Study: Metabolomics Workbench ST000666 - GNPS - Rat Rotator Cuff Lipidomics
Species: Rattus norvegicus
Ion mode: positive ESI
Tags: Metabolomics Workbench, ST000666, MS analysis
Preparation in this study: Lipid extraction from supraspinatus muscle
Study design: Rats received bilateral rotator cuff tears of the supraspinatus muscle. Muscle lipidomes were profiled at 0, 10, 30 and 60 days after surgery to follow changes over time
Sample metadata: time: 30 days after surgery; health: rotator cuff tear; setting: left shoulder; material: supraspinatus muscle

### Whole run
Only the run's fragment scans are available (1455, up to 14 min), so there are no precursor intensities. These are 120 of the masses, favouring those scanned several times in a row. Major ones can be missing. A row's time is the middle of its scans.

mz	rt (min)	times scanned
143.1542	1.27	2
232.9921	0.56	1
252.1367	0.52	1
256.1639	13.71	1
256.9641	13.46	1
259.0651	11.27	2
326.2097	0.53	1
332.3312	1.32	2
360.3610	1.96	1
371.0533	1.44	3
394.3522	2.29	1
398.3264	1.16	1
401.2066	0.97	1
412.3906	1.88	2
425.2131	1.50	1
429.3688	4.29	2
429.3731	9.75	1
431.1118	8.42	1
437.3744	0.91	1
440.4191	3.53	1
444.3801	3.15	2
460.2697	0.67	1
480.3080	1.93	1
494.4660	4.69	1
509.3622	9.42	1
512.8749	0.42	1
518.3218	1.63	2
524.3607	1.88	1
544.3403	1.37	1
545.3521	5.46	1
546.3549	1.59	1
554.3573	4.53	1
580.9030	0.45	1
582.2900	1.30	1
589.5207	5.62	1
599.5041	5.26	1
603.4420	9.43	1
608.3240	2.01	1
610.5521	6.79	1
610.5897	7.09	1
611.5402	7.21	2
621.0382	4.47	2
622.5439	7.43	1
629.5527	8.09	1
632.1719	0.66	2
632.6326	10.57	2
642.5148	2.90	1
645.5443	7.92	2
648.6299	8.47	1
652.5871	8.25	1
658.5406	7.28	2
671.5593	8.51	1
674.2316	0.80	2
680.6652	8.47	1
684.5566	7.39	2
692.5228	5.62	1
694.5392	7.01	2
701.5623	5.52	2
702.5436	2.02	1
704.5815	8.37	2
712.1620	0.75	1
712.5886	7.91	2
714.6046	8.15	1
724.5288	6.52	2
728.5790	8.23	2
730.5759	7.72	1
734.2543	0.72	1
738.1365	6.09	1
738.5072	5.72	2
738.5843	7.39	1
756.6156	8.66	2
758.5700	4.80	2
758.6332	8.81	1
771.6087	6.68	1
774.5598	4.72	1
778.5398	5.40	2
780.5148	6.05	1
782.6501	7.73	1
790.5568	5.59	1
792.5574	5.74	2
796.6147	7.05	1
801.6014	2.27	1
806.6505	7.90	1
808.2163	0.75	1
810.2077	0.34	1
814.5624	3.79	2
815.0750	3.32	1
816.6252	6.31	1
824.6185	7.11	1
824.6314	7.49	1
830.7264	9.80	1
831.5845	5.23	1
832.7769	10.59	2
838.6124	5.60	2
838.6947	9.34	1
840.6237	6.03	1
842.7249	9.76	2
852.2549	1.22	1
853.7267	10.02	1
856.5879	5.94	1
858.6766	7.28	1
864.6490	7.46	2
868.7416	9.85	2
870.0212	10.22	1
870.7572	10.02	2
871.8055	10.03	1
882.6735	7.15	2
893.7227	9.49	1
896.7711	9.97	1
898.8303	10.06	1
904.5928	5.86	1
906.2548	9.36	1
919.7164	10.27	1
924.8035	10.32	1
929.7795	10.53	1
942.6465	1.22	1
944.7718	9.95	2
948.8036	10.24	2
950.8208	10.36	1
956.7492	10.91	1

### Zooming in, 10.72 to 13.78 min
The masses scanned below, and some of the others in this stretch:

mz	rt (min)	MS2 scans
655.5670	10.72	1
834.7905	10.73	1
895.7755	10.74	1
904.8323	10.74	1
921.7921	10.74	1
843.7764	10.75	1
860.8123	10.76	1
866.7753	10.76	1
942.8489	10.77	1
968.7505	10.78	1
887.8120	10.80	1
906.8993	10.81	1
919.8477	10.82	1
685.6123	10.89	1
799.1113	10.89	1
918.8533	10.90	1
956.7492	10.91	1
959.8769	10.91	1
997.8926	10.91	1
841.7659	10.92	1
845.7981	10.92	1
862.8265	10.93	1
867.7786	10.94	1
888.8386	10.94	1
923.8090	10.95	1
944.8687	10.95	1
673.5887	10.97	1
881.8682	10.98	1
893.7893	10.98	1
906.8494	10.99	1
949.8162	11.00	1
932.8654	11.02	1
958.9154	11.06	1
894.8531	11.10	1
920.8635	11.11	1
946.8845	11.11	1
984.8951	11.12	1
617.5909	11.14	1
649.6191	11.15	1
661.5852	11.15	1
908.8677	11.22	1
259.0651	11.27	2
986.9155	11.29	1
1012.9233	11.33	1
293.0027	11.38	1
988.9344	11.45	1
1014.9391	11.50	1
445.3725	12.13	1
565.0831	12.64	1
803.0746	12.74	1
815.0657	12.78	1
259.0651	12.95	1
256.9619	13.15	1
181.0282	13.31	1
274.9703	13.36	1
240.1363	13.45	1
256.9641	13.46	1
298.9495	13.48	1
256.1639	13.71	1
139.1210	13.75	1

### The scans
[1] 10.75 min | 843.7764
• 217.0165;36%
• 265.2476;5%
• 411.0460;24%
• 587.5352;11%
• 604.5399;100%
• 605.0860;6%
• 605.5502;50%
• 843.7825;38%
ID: Ion formula probably C55H103O5+. Another ion of the same compound would help confirm this.

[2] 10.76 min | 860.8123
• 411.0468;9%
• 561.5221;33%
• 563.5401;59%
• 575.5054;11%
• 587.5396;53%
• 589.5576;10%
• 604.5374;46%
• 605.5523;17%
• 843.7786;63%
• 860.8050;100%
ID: Likely formula C55H102O5 ([M+NH4]+, ion C55H106NO5+). Confidence 0.95.
Peak formulas, by exact mass:
  561.5221: C37H69O3+
  563.5401: C37H71O3+
  575.5054: C37H67O4+
  587.5396: C39H71O3+
  589.5576: C39H73O3+
  605.5523: C39H73O4+
  843.7786: C55H103O5+ loss of NH3
  860.8050: C55H106NO5+ precursor

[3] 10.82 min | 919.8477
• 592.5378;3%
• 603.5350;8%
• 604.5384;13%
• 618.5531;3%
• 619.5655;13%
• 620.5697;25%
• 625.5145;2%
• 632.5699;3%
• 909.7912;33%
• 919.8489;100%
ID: Ion formula probably C57H111N2O6+. Another ion of the same compound would help confirm this.

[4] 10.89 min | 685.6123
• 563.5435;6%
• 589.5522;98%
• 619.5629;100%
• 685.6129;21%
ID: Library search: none. Tentative formulas, best first: C40H81N2O6+ 0.19.

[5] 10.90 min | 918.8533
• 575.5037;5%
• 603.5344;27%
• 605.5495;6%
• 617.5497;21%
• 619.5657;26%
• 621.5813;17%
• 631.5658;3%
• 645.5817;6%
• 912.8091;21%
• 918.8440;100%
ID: Lipid: TG 55:2 (C58H108O6, [M+NH4]+).
Peak formulas, by exact mass:
  575.5037: C37H67O4+
  603.5344: C39H71O4+
  605.5495: C39H73O4+
  617.5497: C40H73O4+
  619.5657: C40H75O4+
  621.5813: C40H77O4+
  631.5658: C41H75O4+
  645.5817: C42H77O4+
  918.8440: C58H112NO6+ precursor

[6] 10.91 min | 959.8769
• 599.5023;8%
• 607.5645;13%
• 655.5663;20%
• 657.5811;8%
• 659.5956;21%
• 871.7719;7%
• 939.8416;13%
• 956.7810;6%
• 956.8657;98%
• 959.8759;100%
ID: The ion is C60H115N2O6+. Another ion of the same compound would help confirm this.

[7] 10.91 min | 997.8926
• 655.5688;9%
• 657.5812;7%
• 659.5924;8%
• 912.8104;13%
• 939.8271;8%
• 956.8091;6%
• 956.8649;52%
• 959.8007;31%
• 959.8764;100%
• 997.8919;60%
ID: Ion formula probably C63H117N2O6+. Another ion of the same compound would help confirm this. Confidence 0.66.
Peak formulas, by exact mass:
  655.5688: C43H75O4+
  659.5924: C38H79N2O6+
  956.8649: C61H114NO6+ loss of C2H3N
  959.8764: C60H115N2O6+ loss of C3H2
  997.8919: C63H117N2O6+ precursor

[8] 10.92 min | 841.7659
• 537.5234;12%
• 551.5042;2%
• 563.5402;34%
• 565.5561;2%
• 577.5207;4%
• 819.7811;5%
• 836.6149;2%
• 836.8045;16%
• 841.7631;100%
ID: Ion formula probably C53H102NaO5+.
Peak formulas, by exact mass:
  537.5234: C35H69O3+
  565.5561: C37H73O3+
  577.5207: C37H69O4+
  841.7631: C53H102NaO5+ precursor

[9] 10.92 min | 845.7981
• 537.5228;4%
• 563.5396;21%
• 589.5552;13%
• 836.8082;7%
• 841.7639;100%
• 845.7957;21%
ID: Ion formula probably C55H105O5+. Some main peaks are unassigned, so the spectrum may be mixed.

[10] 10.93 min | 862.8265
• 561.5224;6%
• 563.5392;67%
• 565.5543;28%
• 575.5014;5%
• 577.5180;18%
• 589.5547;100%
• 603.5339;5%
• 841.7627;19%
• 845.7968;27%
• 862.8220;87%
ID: Level 3: C55H104O5 | [M+NH4]+ | TG O-52:2 or isomer.
Peak formulas, by exact mass:
  561.5224: C37H69O3+
  563.5392: C37H71O3+
  565.5543: C37H73O3+
  577.5180: C37H69O4+
  589.5547: C39H73O3+
  845.7968: C55H105O5+ loss of NH3
  862.8220: C55H108NO5+ precursor

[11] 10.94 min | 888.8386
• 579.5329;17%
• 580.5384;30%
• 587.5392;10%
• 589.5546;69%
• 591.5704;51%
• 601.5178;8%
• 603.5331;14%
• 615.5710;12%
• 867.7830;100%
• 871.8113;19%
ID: The ion is C57H110NO5+. Confidence 0.92.
Peak formulas, by exact mass:
  579.5329: C37H71O4+
  587.5392: C39H71O3+
  589.5546: C39H73O3+
  591.5704: C39H75O3+
  603.5331: C39H71O4+
  615.5710: C41H75O3+
  871.8113: C57H107O5+ loss of NH3

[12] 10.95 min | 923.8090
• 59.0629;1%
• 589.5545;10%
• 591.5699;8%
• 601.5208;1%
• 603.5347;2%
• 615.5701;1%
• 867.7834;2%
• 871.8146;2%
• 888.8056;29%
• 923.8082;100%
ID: Appears at about the same time as scan 5, and together they fit one molecule, C58H108O6, as [M+NH4]+ there and [M+Na]+ here. The ion is then C58H108NaO6+.

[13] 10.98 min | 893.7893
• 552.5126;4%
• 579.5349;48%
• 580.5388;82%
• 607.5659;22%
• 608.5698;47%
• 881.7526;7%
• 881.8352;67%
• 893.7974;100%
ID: Ion formula probably C57H106NaO5+. Another ion of the same compound would help confirm this.

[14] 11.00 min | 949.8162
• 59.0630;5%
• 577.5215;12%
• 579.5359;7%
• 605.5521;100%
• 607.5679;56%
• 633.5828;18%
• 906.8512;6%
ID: Ion formula probably C60H110NaO6+.
Peak formulas, by exact mass:
  577.5215: C37H69O4+
  605.5521: C39H73O4+
  607.5679: C39H75O4+

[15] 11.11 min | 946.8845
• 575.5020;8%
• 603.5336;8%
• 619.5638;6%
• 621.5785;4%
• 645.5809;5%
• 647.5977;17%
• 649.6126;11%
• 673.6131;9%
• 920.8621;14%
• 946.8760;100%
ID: The ion is C60H116NO6+. Confidence 1.00. Likely class: Glycerolipids.
Peak formulas, by exact mass:
  575.5020: C37H67O4+
  603.5336: C39H71O4+
  619.5638: C40H75O4+
  645.5809: C42H77O4+
  647.5977: C42H79O4+
  649.6126: C42H81O4+
  673.6131: C44H81O4+
  920.8621: C58H114NO6+ loss of C2H2
  946.8760: C60H116NO6+ precursor

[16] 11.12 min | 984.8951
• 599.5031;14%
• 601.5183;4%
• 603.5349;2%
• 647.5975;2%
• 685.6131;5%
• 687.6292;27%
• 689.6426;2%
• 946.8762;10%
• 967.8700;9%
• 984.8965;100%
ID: The ion is C63H118NO6+. Confidence 1.00. Likely class: Glycerolipids.
Peak formulas, by exact mass:
  599.5031: C39H67O4+
  601.5183: C39H69O4+
  603.5349: C39H71O4+
  647.5975: C42H79O4+
  685.6131: C45H81O4+
  687.6292: C45H83O4+
  689.6426: C45H85O4+
  946.8762: C60H116NO6+ loss of C3H2
  967.8700: C63H115O6+ loss of NH3
  984.8965: C63H118NO6+ precursor

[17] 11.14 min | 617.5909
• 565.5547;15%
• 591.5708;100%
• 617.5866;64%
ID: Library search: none. Tentative formulas, best first: C41H77O3+ 0.45.

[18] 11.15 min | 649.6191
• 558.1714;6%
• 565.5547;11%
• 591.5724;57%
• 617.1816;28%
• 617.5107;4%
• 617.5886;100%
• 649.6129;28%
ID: Reads as inorganic or metal-containing ion. Confidence 0.65.

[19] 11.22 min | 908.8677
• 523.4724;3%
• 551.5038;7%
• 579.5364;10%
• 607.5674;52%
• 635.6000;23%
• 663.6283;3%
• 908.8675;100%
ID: Lipid: TG 54:0 (C57H110O6, [M+NH4]+). Only the total of carbons and double bonds is known.
Peak formulas, by exact mass:
  523.4724: C33H63O4+
  551.5038: C35H67O4+
  579.5364: C37H71O4+
  607.5674: C39H75O4+
  635.6000: C41H79O4+
  663.6283: C43H83O4+
  908.8675: C57H114NO6+ precursor

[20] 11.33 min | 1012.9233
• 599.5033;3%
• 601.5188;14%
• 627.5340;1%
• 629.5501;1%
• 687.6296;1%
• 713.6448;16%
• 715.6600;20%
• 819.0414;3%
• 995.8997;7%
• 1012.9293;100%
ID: [M+NH4]+ of TG 62:4, C65H118O6 (rule-based lipid annotation).
Peak formulas, by exact mass:
  599.5033: C39H67O4+
  601.5188: C39H69O4+
  627.5340: C41H71O4+
  629.5501: C41H73O4+
  687.6296: C45H83O4+
  713.6448: C47H85O4+
  715.6600: C47H87O4+
  995.8997: C65H119O6+ loss of NH3
  1012.9293: C65H122NO6+ precursor

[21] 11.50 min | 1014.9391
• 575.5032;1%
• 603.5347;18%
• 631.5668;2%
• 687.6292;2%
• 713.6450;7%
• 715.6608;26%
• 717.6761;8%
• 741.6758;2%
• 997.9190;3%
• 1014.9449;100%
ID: Lipid: TG 62:3 (C65H120O6, [M+NH4]+).
Peak formulas, by exact mass:
  575.5032: C37H67O4+
  603.5347: C39H71O4+
  631.5668: C41H75O4+
  687.6292: C45H83O4+
  713.6450: C47H85O4+
  715.6608: C47H87O4+
  717.6761: C47H89O4+
  741.6758: C49H89O4+
  997.9190: C65H121O6+ loss of NH3
  1014.9449: C65H124NO6+ precursor

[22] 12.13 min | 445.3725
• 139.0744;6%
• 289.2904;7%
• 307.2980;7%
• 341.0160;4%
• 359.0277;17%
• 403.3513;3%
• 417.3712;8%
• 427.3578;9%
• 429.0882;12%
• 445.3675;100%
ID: Reads as siloxane background ion. Confidence 0.95.

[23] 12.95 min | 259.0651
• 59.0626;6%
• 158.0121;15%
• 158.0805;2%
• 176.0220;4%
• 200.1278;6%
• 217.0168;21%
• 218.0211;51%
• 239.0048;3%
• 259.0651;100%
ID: Likely iron adduct ion: FeC13H17NO+. Confidence 0.67.

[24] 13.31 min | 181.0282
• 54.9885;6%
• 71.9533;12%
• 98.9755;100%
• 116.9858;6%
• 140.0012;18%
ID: Likely calcium adduct ion: CaC6H9N2O2+. Confidence 0.89.

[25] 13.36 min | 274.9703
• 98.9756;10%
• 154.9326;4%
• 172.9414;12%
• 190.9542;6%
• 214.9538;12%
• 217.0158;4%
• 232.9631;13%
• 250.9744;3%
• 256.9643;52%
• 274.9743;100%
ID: Reads as inorganic or metal-containing ion. Confidence 0.80.

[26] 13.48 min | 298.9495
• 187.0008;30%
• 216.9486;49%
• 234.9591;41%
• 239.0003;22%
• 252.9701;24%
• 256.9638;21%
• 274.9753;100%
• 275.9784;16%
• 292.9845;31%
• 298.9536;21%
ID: Reads as inorganic or metal-containing ion. Confidence 0.80.

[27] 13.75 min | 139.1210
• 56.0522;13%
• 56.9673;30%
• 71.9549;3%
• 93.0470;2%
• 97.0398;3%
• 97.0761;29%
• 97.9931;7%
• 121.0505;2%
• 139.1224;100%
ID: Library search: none. Formula: undetermined.

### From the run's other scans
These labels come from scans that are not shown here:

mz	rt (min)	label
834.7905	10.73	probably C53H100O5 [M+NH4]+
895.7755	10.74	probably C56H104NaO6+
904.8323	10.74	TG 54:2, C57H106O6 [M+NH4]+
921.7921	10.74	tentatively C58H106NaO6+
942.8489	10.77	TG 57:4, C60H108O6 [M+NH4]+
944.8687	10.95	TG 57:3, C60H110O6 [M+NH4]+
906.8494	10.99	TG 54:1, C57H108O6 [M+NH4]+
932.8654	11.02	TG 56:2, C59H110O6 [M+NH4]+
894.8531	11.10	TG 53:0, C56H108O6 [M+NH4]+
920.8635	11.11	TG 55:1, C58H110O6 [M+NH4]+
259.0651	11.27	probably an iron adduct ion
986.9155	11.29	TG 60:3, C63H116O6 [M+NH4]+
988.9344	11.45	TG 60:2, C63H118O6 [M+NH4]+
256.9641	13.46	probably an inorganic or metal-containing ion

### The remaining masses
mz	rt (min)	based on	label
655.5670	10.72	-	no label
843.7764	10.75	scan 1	tentatively C55H103O5+
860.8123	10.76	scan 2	probably C55H102O5 [M+NH4]+
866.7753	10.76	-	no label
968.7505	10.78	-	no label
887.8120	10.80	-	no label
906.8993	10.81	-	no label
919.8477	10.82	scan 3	tentatively C57H111N2O6+
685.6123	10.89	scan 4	no label
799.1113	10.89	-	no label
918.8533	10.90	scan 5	TG 55:2, C58H108O6 [M+NH4]+
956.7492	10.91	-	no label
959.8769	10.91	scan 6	probably C60H115N2O6+
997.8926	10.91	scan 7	tentatively C63H117N2O6+
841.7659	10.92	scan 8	tentatively C53H102NaO5+
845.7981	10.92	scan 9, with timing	probably [M+H]+ of the molecule that gives 862.8265 (tentatively TG O-52:2 or an isomer)
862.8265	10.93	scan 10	tentatively TG O-52:2 or an isomer, C55H104O5 [M+NH4]+
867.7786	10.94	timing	probably [M+Na]+ of the molecule that gives 862.8265 (tentatively TG O-52:2 or an isomer)
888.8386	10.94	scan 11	C57H110NO5+
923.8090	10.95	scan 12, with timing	probably [M+Na]+ of the molecule that gives 918.8533 (TG 55:2)
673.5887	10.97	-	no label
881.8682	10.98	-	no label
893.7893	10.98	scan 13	tentatively C57H106NaO5+
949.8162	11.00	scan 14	tentatively C60H110NaO6+
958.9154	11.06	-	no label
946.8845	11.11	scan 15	C60H116NO6+
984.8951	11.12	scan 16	C63H118NO6+
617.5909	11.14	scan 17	no label
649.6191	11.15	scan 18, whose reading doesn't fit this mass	no label
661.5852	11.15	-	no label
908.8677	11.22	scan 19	TG 54:0, C57H110O6 [M+NH4]+
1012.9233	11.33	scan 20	TG 62:4, C65H118O6 [M+NH4]+
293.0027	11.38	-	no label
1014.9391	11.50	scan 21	TG 62:3, C65H120O6 [M+NH4]+
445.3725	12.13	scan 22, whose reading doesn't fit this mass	no label
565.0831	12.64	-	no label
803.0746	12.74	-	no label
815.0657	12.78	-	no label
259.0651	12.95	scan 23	probably an iron adduct ion
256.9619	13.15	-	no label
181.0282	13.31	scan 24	probably a calcium adduct ion
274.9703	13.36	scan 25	probably an inorganic or metal-containing ion
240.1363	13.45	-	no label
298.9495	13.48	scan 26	probably an inorganic or metal-containing ion
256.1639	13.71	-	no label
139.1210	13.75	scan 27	no label

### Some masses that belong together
- At 10.90 min, 2 masses probably come from one molecule, TG 55:2 (C58H108O6): 918.8533 [M+NH4]+ and 923.8090 [M+Na]+.
- At 10.93 min, 3 masses probably come from one molecule, tentatively TG O-52:2 or an isomer (C55H104O5): 862.8265 [M+NH4]+, 845.7981 [M+H]+ and 867.7786 [M+Na]+.